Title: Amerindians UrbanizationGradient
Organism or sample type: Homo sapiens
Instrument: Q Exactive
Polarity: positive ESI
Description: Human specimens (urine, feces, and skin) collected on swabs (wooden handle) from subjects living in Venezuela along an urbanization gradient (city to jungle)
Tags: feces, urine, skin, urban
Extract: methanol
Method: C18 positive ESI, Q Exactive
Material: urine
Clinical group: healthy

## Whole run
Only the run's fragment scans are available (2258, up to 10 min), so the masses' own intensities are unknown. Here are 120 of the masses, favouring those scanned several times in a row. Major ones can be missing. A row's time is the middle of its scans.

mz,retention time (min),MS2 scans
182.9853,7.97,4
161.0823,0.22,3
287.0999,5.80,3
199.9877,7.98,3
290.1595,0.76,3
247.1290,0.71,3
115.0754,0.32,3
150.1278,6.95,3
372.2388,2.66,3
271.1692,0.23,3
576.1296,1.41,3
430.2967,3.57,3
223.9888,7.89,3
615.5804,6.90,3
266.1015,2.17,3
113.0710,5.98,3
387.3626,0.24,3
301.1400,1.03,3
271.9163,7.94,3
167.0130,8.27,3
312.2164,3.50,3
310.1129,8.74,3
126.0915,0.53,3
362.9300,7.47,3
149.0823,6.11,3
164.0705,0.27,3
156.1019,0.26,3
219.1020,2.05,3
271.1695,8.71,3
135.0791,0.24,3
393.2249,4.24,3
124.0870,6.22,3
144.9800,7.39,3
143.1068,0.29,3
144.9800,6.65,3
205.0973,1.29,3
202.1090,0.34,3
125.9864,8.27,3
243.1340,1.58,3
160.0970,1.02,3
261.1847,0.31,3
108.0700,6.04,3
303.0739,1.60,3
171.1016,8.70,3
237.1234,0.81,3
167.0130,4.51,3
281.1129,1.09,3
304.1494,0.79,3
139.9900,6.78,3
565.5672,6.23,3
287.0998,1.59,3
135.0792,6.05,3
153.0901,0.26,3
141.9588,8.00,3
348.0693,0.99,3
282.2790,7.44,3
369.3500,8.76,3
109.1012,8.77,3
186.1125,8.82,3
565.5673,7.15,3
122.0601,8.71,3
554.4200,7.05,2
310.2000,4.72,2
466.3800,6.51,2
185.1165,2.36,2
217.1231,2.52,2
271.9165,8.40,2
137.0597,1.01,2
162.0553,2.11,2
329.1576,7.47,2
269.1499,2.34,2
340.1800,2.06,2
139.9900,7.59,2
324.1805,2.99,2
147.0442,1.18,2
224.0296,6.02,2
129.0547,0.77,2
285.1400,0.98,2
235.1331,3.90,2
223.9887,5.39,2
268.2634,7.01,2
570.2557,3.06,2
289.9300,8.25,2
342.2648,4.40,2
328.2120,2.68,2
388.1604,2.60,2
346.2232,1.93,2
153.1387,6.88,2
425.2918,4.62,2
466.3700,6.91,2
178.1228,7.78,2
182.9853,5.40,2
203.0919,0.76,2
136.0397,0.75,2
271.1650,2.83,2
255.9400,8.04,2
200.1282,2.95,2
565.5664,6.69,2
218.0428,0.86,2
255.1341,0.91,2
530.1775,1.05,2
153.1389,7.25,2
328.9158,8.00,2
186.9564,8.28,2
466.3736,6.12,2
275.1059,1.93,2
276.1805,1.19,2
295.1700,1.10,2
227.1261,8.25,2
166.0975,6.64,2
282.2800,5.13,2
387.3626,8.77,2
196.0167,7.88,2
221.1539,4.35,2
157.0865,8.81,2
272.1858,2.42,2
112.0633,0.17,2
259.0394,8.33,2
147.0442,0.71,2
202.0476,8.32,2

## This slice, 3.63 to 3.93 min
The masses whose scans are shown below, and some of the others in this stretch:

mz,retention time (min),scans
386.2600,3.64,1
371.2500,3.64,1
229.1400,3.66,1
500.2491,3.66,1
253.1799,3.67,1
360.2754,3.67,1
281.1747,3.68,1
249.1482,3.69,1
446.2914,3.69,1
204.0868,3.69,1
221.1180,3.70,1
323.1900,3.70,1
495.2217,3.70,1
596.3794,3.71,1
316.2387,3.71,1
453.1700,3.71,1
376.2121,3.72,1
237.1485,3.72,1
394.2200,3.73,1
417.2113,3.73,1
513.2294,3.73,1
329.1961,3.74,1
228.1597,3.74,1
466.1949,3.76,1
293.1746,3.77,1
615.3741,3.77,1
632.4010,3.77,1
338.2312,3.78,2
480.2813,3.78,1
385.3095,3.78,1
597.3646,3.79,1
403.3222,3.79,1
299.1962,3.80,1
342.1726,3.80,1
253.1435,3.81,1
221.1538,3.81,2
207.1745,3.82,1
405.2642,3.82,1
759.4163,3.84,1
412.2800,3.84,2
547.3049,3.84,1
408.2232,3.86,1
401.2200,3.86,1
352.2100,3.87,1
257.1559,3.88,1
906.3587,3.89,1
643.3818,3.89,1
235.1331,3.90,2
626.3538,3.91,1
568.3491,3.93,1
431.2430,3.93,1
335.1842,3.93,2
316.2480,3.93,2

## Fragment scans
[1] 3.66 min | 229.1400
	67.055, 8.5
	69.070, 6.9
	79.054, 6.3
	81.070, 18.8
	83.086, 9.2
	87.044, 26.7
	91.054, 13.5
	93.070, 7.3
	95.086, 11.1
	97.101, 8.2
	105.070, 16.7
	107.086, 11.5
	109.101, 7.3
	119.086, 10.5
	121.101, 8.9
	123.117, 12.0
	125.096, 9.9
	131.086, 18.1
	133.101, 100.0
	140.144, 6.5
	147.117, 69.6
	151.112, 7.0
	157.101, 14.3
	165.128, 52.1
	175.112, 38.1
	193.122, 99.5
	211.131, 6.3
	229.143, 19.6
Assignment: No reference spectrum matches. No confident formula.

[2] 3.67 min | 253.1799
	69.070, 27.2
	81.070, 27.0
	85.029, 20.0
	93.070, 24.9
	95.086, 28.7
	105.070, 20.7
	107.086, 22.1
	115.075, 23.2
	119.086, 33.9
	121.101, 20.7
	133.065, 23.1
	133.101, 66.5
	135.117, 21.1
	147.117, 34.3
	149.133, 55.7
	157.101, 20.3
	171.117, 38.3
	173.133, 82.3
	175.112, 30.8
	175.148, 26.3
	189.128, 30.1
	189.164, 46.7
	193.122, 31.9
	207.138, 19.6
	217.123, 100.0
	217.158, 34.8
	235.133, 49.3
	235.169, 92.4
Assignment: Composition C15H25O3+; not identified further. Estimated probability 1.00.
Fragment ions:
- 69.070 C5H9+
- 81.070 C6H9+
- 85.029 C4H5O2+
- 93.070 C7H9+
- 95.086 C7H11+
- 105.070 C8H9+
- 107.086 C8H11+
- 115.075 C6H11O2+
- 119.086 C9H11+
- 121.101 C9H13+
- 133.065 C9H9O+
- 133.101 C10H13+
- 135.117 C10H15+
- 147.117 C11H15+
- 149.133 C11H17+
- 157.101 C12H13+
- 171.117 C13H15+
- 173.133 C13H17+
- 175.112 C12H15O+
- 175.148 C13H19+
- 189.128 C13H17O+
- 189.164 C14H21+
- 193.122 C12H17O2+
- 207.138 C13H19O2+
- 217.158 C15H21O+
- 235.169 C15H23O2+

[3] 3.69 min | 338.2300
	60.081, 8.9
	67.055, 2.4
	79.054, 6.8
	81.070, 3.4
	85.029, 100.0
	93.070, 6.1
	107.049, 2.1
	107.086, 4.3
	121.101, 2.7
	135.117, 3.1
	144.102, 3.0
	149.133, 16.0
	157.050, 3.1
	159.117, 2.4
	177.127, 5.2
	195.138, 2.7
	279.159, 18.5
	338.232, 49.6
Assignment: Composition C19H32NO4+; not identified further. Estimated probability 1.00. Likely class: Fatty Acyls.
Fragment ions:
- 60.081 C3H10N+
- 79.054 C6H7+
- 85.029 C4H5O2+
- 93.070 C7H9+
- 107.086 C8H11+
- 149.133 C11H17+
- 177.127 C12H17O+
- 279.159 C16H23O4+
- 338.232 C19H32NO4+ (precursor)

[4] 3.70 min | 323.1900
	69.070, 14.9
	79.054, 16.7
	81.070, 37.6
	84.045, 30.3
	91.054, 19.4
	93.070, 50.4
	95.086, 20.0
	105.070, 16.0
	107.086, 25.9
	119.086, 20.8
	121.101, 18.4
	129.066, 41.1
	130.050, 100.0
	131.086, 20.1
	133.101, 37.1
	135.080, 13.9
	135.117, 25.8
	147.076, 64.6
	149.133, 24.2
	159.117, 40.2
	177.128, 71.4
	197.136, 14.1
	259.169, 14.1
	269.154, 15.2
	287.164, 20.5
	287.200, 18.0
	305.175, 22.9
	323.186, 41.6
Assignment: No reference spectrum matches. No confident formula. Fragments with one fitting formula: 159.117 C12H15+, 149.133 C11H17+, 135.117 C10H15+, 133.101 C10H13+, 131.086 C10H11+, 121.101 C9H13+, 119.086 C9H11+, 107.086 C8H11+, 105.070 C8H9+, 95.086 C7H11+, 93.070 C7H9+, 91.054 C7H7+, 84.045 C4H6NO+, 81.070 C6H9+, 79.054 C6H7+, 69.070 C5H9+. Possible markers: 91.054 (benzyl or tropylium), 84.045 (glutamate or glutamine fragment).

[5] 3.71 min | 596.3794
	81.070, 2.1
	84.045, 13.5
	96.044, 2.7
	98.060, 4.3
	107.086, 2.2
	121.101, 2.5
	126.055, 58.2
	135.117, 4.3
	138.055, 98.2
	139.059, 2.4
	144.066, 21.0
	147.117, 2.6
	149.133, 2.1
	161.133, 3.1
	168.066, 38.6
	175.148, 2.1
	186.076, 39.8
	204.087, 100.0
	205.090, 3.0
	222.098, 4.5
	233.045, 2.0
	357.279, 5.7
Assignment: [M+H]+ of C32H53NO9; a weak lead is CC(=O)NC1C(OC2CC3C4CCC(C(C)CCC(=O)O)C4(C)CCC3C3(C)CCC(O)CC23)OC(CO)C(O)C1O or something close to it. Estimated probability 0.52. Likely class: Steroids and steroid derivatives.
Fragment ions:
- 84.045 C4H6NO+
- 98.060 C5H8NO+
- 126.055 C6H8NO2+
- 135.117 C10H15+
- 138.055 C7H8NO2+
- 144.066 C6H10NO3+
- 168.066 C8H10NO3+
- 186.076 C8H12NO4+
- 204.087 C8H14NO5+
- 222.098 C8H16NO6+
- 357.279 C24H37O2+
Structure candidates for C32H53NO9 [M+H]+, most likely first:
- CC(=O)NC1C(OC2CC3C4CCC(C(C)CCC(=O)O)C4(C)CCC3C3(C)CCC(O)CC23)OC(CO)C(O)C1O (11%)
- CC(=O)NC1C(OC2CCC3(C)C(C2)CC(O)C2C3CCC3(C)C(C(C)CCC(=O)O)CCC23)OC(CO)C(O)C1O (8%)
- CC(=O)NC1C(OC2CC3CC(O)CCC3(C)C3CCC4(C)C(C(C)CCC(=O)O)CCC4C23)OC(CO)C(O)C1O (5%)
- CC(=O)NC1C(OC2CCC3(C)C(CCC4C3CC(O)C3(C)C(C(C)CCC(=O)O)CCC43)C2)OC(CO)C(O)C1O (5%)
- CC(=O)NC1C(OC2CCC3(C)C(C2)C(O)CC2C4CCC(C(C)CCC(=O)O)C4(C)CCC23)OC(CO)C(O)C1O (4%)
- other (67%)

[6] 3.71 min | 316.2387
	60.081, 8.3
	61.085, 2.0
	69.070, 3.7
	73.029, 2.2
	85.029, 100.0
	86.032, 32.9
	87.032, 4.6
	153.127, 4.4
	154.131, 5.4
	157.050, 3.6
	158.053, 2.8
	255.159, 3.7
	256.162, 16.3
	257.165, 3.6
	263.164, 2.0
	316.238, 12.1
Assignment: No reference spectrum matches. No confident formula. Fragments with one fitting formula: 85.029 C4H5O2+, 60.081 C3H10N+. Possible markers: 85.029 (the acylcarnitine marker).

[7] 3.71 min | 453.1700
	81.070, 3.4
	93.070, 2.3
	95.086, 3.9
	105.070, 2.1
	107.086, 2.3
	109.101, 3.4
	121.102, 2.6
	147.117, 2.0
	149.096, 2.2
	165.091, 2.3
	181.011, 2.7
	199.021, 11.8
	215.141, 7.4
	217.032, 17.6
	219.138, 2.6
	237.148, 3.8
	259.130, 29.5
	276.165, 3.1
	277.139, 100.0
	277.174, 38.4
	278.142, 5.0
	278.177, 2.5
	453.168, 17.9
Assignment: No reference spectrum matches. Ranked ion formulas (unconfirmed): C21H29N2O7S+ 0.16. Losses from the precursor: C6H8O6 to 277.139.

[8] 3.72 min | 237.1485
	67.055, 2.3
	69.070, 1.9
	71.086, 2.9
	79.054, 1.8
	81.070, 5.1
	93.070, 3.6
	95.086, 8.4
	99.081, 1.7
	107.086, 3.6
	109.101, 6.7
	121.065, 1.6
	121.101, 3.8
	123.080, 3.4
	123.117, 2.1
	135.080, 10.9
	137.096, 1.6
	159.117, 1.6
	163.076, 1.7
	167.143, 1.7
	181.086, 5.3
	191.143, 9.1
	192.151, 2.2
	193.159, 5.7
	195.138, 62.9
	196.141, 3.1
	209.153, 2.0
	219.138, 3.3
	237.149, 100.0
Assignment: Composition C14H21O3+; not identified further. Estimated probability 1.00.
Fragment ions:
- 71.086 C5H11+
- 81.070 C6H9+
- 93.070 C7H9+
- 95.086 C7H11+
- 107.086 C8H11+
- 109.101 C8H13+
- 121.101 C9H13+
- 123.080 C8H11O+
- 135.080 C9H11O+
- 181.086 C10H13O3+
- 191.143 C13H19O+
- 193.159 C13H21O+
- 195.138 C12H19O2+
- 219.138 C14H19O2+
- 237.149 C14H21O3+ (precursor)

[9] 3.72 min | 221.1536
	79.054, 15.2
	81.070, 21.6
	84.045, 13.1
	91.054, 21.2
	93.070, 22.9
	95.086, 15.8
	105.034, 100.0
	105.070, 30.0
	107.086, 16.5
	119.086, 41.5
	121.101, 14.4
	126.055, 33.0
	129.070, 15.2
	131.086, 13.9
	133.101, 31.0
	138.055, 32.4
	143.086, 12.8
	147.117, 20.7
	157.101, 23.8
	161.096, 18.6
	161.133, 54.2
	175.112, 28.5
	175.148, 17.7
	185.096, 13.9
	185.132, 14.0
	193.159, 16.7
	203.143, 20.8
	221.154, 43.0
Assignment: Likely formula C14H20O2 ([M+H]+, ion C14H21O2+). Estimated probability 0.75.
Fragment ions:
- 79.054 C6H7+
- 81.070 C6H9+
- 91.054 C7H7+
- 93.070 C7H9+
- 95.086 C7H11+
- 105.034 C7H5O+
- 105.070 C8H9+
- 107.086 C8H11+
- 119.086 C9H11+
- 121.101 C9H13+
- 131.086 C10H11+
- 133.101 C10H13+
- 143.086 C11H11+
- 147.117 C11H15+
- 157.101 C12H13+
- 161.096 C11H13O+
- 161.133 C12H17+
- 175.112 C12H15O+
- 175.148 C13H19+
- 185.132 C14H17+
- 193.159 C13H21O+
- 203.143 C14H19O+
- 221.154 C14H21O2+ (precursor)

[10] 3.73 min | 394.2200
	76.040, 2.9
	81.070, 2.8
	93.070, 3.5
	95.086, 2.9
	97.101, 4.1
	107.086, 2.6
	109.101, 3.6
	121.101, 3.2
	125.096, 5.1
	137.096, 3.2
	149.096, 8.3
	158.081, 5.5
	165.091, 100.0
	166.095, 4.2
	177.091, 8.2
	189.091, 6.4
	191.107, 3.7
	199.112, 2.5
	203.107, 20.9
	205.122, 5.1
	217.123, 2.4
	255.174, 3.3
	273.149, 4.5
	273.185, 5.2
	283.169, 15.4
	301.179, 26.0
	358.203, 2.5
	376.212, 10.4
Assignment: Likely formula C21H31NO6 ([M+H]+, ion C21H32NO6+). Estimated probability 0.87.
Fragment ions:
- 97.101 C7H13+
- 125.096 C8H13O+
- 149.096 C10H13O+
- 158.081 C7H12NO3+
- 165.091 C10H13O2+
- 177.091 C11H13O2+
- 189.091 C12H13O2+
- 203.107 C13H15O2+
- 205.122 C13H17O2+
- 273.149 C17H21O3+
- 273.185 C18H25O2+
- 283.169 C19H23O2+
- 301.179 C19H25O3+
- 376.212 C21H30NO5+

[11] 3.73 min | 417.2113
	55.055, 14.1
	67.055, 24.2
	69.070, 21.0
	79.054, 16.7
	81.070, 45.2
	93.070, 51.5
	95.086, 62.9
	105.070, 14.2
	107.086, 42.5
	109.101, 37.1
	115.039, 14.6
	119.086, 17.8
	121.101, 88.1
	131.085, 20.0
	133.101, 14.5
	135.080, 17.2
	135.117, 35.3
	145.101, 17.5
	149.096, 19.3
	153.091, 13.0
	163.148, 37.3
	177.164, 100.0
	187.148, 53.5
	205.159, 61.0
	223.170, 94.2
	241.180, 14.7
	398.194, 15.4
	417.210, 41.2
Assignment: Tentative composition C20H33O9+. Estimated probability 0.63.
Fragment ions:
- 55.055 C4H7+
- 67.055 C5H7+
- 69.070 C5H9+
- 79.054 C6H7+
- 81.070 C6H9+
- 93.070 C7H9+
- 95.086 C7H11+
- 105.070 C8H9+
- 107.086 C8H11+
- 109.101 C8H13+
- 115.039 C5H7O3+
- 119.086 C9H11+
- 121.101 C9H13+
- 131.085 C10H11+
- 133.101 C10H13+
- 135.080 C9H11O+
- 135.117 C10H15+
- 145.101 C11H13+
- 149.096 C10H13O+
- 153.091 C9H13O2+
- 163.148 C12H19+
- 177.164 C13H21+
- 187.148 C14H19+
- 205.159 C14H21O+
- 223.170 C14H23O2+
- 241.180 C14H25O3+
- 398.194 C20H30O8+•
- 417.210 C20H33O9+ (precursor)

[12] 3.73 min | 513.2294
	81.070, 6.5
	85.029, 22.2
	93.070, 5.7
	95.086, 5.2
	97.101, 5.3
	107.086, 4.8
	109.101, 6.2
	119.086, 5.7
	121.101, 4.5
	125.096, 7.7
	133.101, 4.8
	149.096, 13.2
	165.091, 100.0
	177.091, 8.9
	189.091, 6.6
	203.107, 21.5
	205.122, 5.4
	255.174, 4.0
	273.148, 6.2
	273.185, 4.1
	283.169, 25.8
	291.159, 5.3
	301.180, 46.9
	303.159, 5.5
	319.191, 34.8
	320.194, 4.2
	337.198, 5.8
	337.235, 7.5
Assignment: Likely formula C25H36O11 ([M+H]+, ion C25H37O11+). Estimated probability 0.80.
Fragment ions:
- 81.070 C6H9+
- 85.029 C4H5O2+
- 93.070 C7H9+
- 95.086 C7H11+
- 97.101 C7H13+
- 107.086 C8H11+
- 109.101 C8H13+
- 119.086 C9H11+
- 121.101 C9H13+
- 125.096 C8H13O+
- 133.101 C10H13+
- 149.096 C10H13O+
- 165.091 C10H13O2+
- 177.091 C11H13O2+
- 189.091 C12H13O2+
- 203.107 C13H15O2+
- 205.122 C13H17O2+
- 255.174 C18H23O+
- 273.148 C17H21O3+
- 273.185 C18H25O2+
- 283.169 C19H23O2+
- 291.159 C17H23O4+
- 301.180 C19H25O3+
- 303.159 C18H23O4+
- 319.191 C19H27O4+

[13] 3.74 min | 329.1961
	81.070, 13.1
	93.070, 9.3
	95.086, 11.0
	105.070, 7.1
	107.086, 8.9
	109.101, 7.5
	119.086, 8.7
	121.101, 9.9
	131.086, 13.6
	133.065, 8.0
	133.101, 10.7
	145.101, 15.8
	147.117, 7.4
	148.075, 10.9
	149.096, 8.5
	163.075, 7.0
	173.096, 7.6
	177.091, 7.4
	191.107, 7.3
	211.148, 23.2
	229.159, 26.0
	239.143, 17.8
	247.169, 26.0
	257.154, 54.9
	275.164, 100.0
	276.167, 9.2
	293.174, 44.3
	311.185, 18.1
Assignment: Tentative composition C17H29O6+. Estimated probability 0.77.
Fragment ions:
- 81.070 C6H9+
- 93.070 C7H9+
- 95.086 C7H11+
- 105.070 C8H9+
- 107.086 C8H11+
- 109.101 C8H13+
- 119.086 C9H11+
- 121.101 C9H13+
- 131.086 C10H11+
- 133.065 C9H9O+
- 133.101 C10H13+
- 145.101 C11H13+
- 147.117 C11H15+
- 149.096 C10H13O+
- 163.075 C10H11O2+
- 173.096 C12H13O+
- 177.091 C11H13O2+
- 211.148 C16H19+
- 229.159 C16H21O+
- 239.143 C17H19O+
- 247.169 C16H23O2+
- 257.154 C17H21O2+
- 275.164 C17H23O3+
- 293.174 C17H25O4+
- 311.185 C17H27O5+

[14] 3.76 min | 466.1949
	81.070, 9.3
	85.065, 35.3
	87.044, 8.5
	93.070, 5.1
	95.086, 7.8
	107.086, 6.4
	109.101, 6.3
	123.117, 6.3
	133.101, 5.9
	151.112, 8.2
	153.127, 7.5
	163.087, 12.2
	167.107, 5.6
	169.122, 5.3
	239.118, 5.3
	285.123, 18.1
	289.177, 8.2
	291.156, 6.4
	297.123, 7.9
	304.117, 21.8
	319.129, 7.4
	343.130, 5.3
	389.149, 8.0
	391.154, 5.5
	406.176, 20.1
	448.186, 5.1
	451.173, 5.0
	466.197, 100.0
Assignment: Likely formula C25H27N3O6 ([M+H]+, ion C25H28N3O6+). Estimated probability 0.88.
Fragment ions:
- 81.070 C6H9+
- 85.065 C5H9O+
- 87.044 C4H7O2+
- 93.070 C7H9+
- 95.086 C7H11+
- 107.086 C8H11+
- 109.101 C8H13+
- 123.117 C9H15+
- 133.101 C10H13+
- 151.112 C10H15O+
- 153.127 C10H17O+
- 163.087 C9H11N2O+
- 167.107 C10H15O2+
- 169.122 C10H17O2+
- 239.118 C15H15N2O+
- 285.123 C16H17N2O3+
- 297.123 C17H17N2O3+
- 304.117 C16H18NO5+
- 319.129 C16H19N2O5+
- 343.130 C18H19N2O5+
- 389.149 C23H21N2O4+
- 391.154 C24H23O5+
- 406.176 C23H24N3O4+
- 448.186 C25H26N3O5+
- 451.173 C24H25N3O6+•
- 466.197 C25H28N3O6+ (precursor)
Structure candidates for C25H27N3O6 [M+H]+, most likely first:
- Uroerythrin, C=CC1=C(C)C(=O)N=C1C=c1[nH]c(=Cc2[nH]c(O)c(C)c2CCC(=O)O)c(CCC(=O)O)c1C (21%)
- C=CC1=C(C)C(=Cc2[nH]c(C=C3NC(=O)C(C)=C3CCC(=O)O)c(CCC(=O)O)c2C)NC1=O (18%)
- other (61%)

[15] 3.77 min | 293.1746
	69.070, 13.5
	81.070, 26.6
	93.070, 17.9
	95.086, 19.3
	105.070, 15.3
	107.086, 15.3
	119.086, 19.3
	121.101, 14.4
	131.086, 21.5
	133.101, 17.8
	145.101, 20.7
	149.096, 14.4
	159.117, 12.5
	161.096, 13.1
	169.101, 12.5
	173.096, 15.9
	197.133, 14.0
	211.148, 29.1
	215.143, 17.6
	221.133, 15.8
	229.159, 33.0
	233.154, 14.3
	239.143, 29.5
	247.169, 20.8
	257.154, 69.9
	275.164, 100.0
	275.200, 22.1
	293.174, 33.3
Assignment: Composition C17H25O4+; not identified further. Estimated probability 0.99.
Fragment ions:
- 69.070 C5H9+
- 81.070 C6H9+
- 93.070 C7H9+
- 95.086 C7H11+
- 105.070 C8H9+
- 107.086 C8H11+
- 119.086 C9H11+
- 121.101 C9H13+
- 131.086 C10H11+
- 133.101 C10H13+
- 145.101 C11H13+
- 149.096 C10H13O+
- 159.117 C12H15+
- 161.096 C11H13O+
- 173.096 C12H13O+
- 197.133 C15H17+
- 211.148 C16H19+
- 215.143 C15H19O+
- 221.133 C17H17+
- 229.159 C16H21O+
- 233.154 C15H21O2+
- 239.143 C17H19O+
- 247.169 C16H23O2+
- 257.154 C17H21O2+
- 275.164 C17H23O3+
- 293.174 C17H25O4+ (precursor)

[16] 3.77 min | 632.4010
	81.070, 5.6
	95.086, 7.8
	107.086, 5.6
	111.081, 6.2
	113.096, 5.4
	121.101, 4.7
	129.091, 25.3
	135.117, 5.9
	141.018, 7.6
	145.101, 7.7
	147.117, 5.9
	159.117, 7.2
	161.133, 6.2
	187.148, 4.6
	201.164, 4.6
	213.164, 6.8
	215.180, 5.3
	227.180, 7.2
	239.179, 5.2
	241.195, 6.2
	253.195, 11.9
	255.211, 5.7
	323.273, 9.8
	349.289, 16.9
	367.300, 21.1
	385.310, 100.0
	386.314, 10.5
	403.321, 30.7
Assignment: Likely formula C32H54O11 ([M+NH4]+, ion C32H58NO11+).

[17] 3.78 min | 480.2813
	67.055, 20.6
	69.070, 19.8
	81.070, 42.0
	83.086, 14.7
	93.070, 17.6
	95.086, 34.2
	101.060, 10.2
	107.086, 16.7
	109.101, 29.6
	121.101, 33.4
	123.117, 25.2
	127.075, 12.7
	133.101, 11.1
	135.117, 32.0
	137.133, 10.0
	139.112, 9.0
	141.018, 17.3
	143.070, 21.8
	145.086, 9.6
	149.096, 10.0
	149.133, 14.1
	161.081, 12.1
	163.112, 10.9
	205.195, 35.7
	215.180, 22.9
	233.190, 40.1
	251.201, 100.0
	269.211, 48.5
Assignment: Likely formula C22H38O10 ([M+NH4]+, ion C22H42NO10+). Estimated probability 0.73.
Fragment ions:
- 67.055 C5H7+
- 69.070 C5H9+
- 81.070 C6H9+
- 83.086 C6H11+
- 93.070 C7H9+
- 95.086 C7H11+
- 101.060 C5H9O2+
- 107.086 C8H11+
- 109.101 C8H13+
- 121.101 C9H13+
- 123.117 C9H15+
- 127.075 C7H11O2+
- 133.101 C10H13+
- 135.117 C10H15+
- 137.133 C10H17+
- 139.112 C9H15O+
- 141.018 C6H5O4+
- 143.070 C7H11O3+
- 145.086 C7H13O3+
- 149.096 C10H13O+
- 149.133 C11H17+
- 161.081 C7H13O4+
- 163.112 C11H15O+
- 205.195 C15H25+
- 215.180 C16H23+
- 233.190 C16H25O+
- 251.201 C16H27O2+
- 269.211 C16H29O3+

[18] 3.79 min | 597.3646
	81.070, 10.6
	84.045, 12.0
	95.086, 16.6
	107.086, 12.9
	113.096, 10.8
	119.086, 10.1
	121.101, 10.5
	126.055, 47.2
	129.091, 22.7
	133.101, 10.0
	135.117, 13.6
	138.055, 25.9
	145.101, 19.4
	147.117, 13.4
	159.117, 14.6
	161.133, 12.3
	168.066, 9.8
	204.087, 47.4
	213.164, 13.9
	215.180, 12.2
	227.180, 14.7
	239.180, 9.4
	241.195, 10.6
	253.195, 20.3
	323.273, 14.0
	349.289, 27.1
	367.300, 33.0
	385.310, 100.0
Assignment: Tentative composition C32H53O10+. Estimated probability 0.81.
Fragment ions:
- 81.070 C6H9+
- 95.086 C7H11+
- 107.086 C8H11+
- 113.096 C7H13O+
- 119.086 C9H11+
- 121.101 C9H13+
- 129.091 C7H13O2+
- 133.101 C10H13+
- 135.117 C10H15+
- 145.101 C11H13+
- 147.117 C11H15+
- 159.117 C12H15+
- 161.133 C12H17+
- 213.164 C16H21+
- 215.180 C16H23+
- 227.180 C17H23+
- 239.180 C18H23+
- 241.195 C18H25+
- 253.195 C19H25+
- 323.273 C24H35+
- 367.300 C26H39O+
- 385.310 C26H41O2+

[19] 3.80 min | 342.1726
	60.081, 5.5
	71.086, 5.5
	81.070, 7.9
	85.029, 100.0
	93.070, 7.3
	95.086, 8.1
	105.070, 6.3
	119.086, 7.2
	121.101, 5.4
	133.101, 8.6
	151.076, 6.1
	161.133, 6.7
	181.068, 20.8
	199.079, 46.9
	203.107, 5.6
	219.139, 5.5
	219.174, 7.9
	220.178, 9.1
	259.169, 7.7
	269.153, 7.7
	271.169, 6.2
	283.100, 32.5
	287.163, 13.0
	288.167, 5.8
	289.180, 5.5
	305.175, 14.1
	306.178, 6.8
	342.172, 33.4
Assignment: Tentative composition C17H28NO4S+. This scan alone may not settle the call. Estimated probability 0.79.
Fragment ions:
- 60.081 C3H10N+
- 71.086 C5H11+
- 81.070 C6H9+
- 85.029 C4H5O2+
- 93.070 C7H9+
- 95.086 C7H11+
- 105.070 C8H9+
- 119.086 C9H11+
- 121.101 C9H13+
- 133.101 C10H13+
- 151.076 C9H11O2+
- 161.133 C12H17+
- 181.068 C10H13OS+
- 199.079 C10H15O2S+
- 203.107 C13H15O2+
- 219.139 C14H19O2+
- 219.174 C15H23O+
- 259.169 C17H23O2+
- 283.100 C14H19O4S+
- 342.172 C17H28NO4S+ (precursor)

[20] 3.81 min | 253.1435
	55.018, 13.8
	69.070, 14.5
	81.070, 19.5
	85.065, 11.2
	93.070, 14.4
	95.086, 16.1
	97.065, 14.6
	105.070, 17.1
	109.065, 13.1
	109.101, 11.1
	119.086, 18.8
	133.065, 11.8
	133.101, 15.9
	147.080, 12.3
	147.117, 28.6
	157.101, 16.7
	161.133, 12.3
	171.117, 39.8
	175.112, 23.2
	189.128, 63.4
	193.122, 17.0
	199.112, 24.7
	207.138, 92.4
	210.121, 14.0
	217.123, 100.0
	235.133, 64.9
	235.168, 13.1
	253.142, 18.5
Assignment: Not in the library, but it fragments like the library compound (CC1C(=O)OC2C1CCC1(C)C(=O)C(=O)C(O)C(C)C21) offset by -27.9949 = -CO. 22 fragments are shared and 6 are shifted. Formula C14H20O4, [M+H]+. The formula is firmer than the structure.
Fragment ions:
- 69.070 C5H9+
- 81.070 C6H9+
- 93.070 C7H9+
- 95.086 C7H11+
- 97.065 C6H9O+
- 105.070 C8H9+
- 109.065 C7H9O+
- 119.086 C9H11+
- 133.101 C10H13+
- 147.080 C10H11O+
- 147.117 C11H15+
- 157.101 C12H13+
- 161.133 C12H17+
- 171.117 C13H15+
- 175.112 C12H15O+
- 189.128 C13H17O+
- 199.112 C14H15O+
- 207.138 C13H19O2+
- 217.123 C14H17O2+
- 235.133 C14H19O3+
- 253.142 C14H21O4+ (precursor)

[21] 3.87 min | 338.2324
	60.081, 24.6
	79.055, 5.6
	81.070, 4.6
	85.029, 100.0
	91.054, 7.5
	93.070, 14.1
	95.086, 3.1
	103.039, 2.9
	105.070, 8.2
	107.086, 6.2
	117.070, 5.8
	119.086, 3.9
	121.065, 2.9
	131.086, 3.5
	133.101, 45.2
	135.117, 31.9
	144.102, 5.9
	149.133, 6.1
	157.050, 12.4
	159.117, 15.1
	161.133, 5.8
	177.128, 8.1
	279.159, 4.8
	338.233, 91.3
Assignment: Level 3: CAR 12:3 | C19H31NO4 | [M+H]+.
Fragment ions:
- 60.081 C3H10N+
- 79.055 C6H7+
- 81.070 C6H9+
- 85.029 C4H5O2+
- 91.054 C7H7+
- 93.070 C7H9+
- 105.070 C8H9+
- 107.086 C8H11+
- 117.070 C9H9+
- 133.101 C10H13+
- 135.117 C10H15+
- 144.102 C7H14NO2+
- 149.133 C11H17+
- 157.050 C7H9O4+
- 159.117 C12H15+
- 161.133 C12H17+
- 177.128 C12H17O+
- 279.159 C16H23O4+
- 338.233 C19H32NO4+ (precursor)

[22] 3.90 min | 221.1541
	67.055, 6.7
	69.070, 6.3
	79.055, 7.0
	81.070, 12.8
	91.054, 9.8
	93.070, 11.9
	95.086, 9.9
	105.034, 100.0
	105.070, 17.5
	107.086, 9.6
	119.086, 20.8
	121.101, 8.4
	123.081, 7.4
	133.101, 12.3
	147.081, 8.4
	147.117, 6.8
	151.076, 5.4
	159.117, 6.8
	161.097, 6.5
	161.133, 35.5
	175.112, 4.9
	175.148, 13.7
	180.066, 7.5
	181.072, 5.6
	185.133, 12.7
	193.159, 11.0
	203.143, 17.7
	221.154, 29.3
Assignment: Composition C14H21O2+; not identified further. May be an in-source fragment. Estimated probability 1.00.
Fragment ions:
- 67.055 C5H7+
- 69.070 C5H9+
- 79.055 C6H7+
- 81.070 C6H9+
- 91.054 C7H7+
- 93.070 C7H9+
- 95.086 C7H11+
- 105.034 C7H5O+
- 105.070 C8H9+
- 107.086 C8H11+
- 119.086 C9H11+
- 121.101 C9H13+
- 123.081 C8H11O+
- 133.101 C10H13+
- 147.081 C10H11O+
- 147.117 C11H15+
- 151.076 C9H11O2+
- 159.117 C12H15+
- 161.097 C11H13O+
- 161.133 C12H17+
- 175.112 C12H15O+
- 175.148 C13H19+
- 185.133 C14H17+
- 193.159 C13H21O+
- 203.143 C14H19O+
- 221.154 C14H21O2+ (precursor)

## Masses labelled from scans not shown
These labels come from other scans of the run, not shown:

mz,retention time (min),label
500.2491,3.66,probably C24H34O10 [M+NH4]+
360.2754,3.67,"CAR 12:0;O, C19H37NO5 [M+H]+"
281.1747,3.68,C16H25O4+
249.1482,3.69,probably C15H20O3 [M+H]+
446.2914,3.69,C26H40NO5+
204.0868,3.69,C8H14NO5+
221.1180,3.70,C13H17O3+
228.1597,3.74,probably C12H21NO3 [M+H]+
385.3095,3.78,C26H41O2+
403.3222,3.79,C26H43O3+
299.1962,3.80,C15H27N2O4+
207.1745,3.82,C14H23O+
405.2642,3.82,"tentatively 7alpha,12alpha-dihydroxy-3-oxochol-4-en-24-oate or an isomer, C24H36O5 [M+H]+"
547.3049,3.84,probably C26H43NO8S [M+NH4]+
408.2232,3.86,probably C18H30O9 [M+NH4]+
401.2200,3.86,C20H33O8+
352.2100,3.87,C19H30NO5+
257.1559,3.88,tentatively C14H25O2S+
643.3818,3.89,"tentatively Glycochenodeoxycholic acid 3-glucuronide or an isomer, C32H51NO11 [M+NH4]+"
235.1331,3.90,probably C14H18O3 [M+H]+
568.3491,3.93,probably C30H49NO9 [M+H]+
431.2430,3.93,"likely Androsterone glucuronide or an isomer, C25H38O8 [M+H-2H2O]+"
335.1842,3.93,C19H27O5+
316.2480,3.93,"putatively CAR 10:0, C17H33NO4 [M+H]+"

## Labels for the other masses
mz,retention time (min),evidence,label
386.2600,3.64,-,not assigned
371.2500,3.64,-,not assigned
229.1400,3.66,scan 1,not assigned
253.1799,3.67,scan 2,C15H25O3+
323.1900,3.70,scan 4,not assigned
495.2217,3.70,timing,probably [M+H-H2O]+ of the molecule that gives 513.2294 (C25H36O11)
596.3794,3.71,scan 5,"tentatively CC(=O)NC1C(OC2CC3C4CCC(C(C)CCC(=O)O)C4(C)CCC3C3(C)CCC(O)CC23)OC(CO)C(O)C1O or an isomer, C32H53NO9 [M+H]+"
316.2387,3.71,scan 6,not assigned
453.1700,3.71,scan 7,not assigned
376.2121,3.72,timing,probably [M+H-H2O]+ of the molecule that gives 394.2200 (C21H31NO6)
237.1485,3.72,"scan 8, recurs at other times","C14H21O3+ (perhaps background, or a peak's tail)"
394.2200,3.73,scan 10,probably C21H31NO6 [M+H]+
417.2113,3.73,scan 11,tentatively C20H33O9+
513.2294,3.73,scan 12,probably C25H36O11 [M+H]+
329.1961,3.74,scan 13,tentatively C17H29O6+
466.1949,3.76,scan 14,probably C25H27N3O6 [M+H]+
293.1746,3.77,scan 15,C17H25O4+
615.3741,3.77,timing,probably [M+H]+ of the molecule that gives 632.4010 (C32H54O11)
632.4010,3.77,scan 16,probably C32H54O11 [M+NH4]+
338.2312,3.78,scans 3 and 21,"CAR 12:3, C19H31NO4 [M+H]+"
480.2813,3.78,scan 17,probably C22H38O10 [M+NH4]+
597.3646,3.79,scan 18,tentatively C32H53O10+
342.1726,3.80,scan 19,tentatively C17H28NO4S+
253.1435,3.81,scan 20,probably C14H20O4 [M+H]+
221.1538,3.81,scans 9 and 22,probably C14H20O2 [M+H]+
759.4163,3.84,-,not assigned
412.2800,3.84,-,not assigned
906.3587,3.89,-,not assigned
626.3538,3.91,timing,probably [M+H]+ of the molecule that gives 643.3818 (tentatively Glycochenodeoxycholic acid 3-glucuronide or an isomer)

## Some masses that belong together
- At 3.73 min, 2 masses probably come from one molecule, C21H31NO6: 394.2200 [M+H]+ and 376.2121 [M+H-H2O]+.
- At 3.73 min, 2 masses probably come from one molecule, C25H36O11: 513.2294 [M+H]+ and 495.2217 [M+H-H2O]+.
- At 3.77 min, 2 masses probably come from one molecule, C32H54O11: 632.4010 [M+NH4]+ and 615.3741 [M+H]+.
- At 3.89 min, 2 masses probably come from one molecule, tentatively Glycochenodeoxycholic acid 3-glucuronide or an isomer (C32H51NO11): 643.3818 [M+NH4]+ and 626.3538 [M+H]+.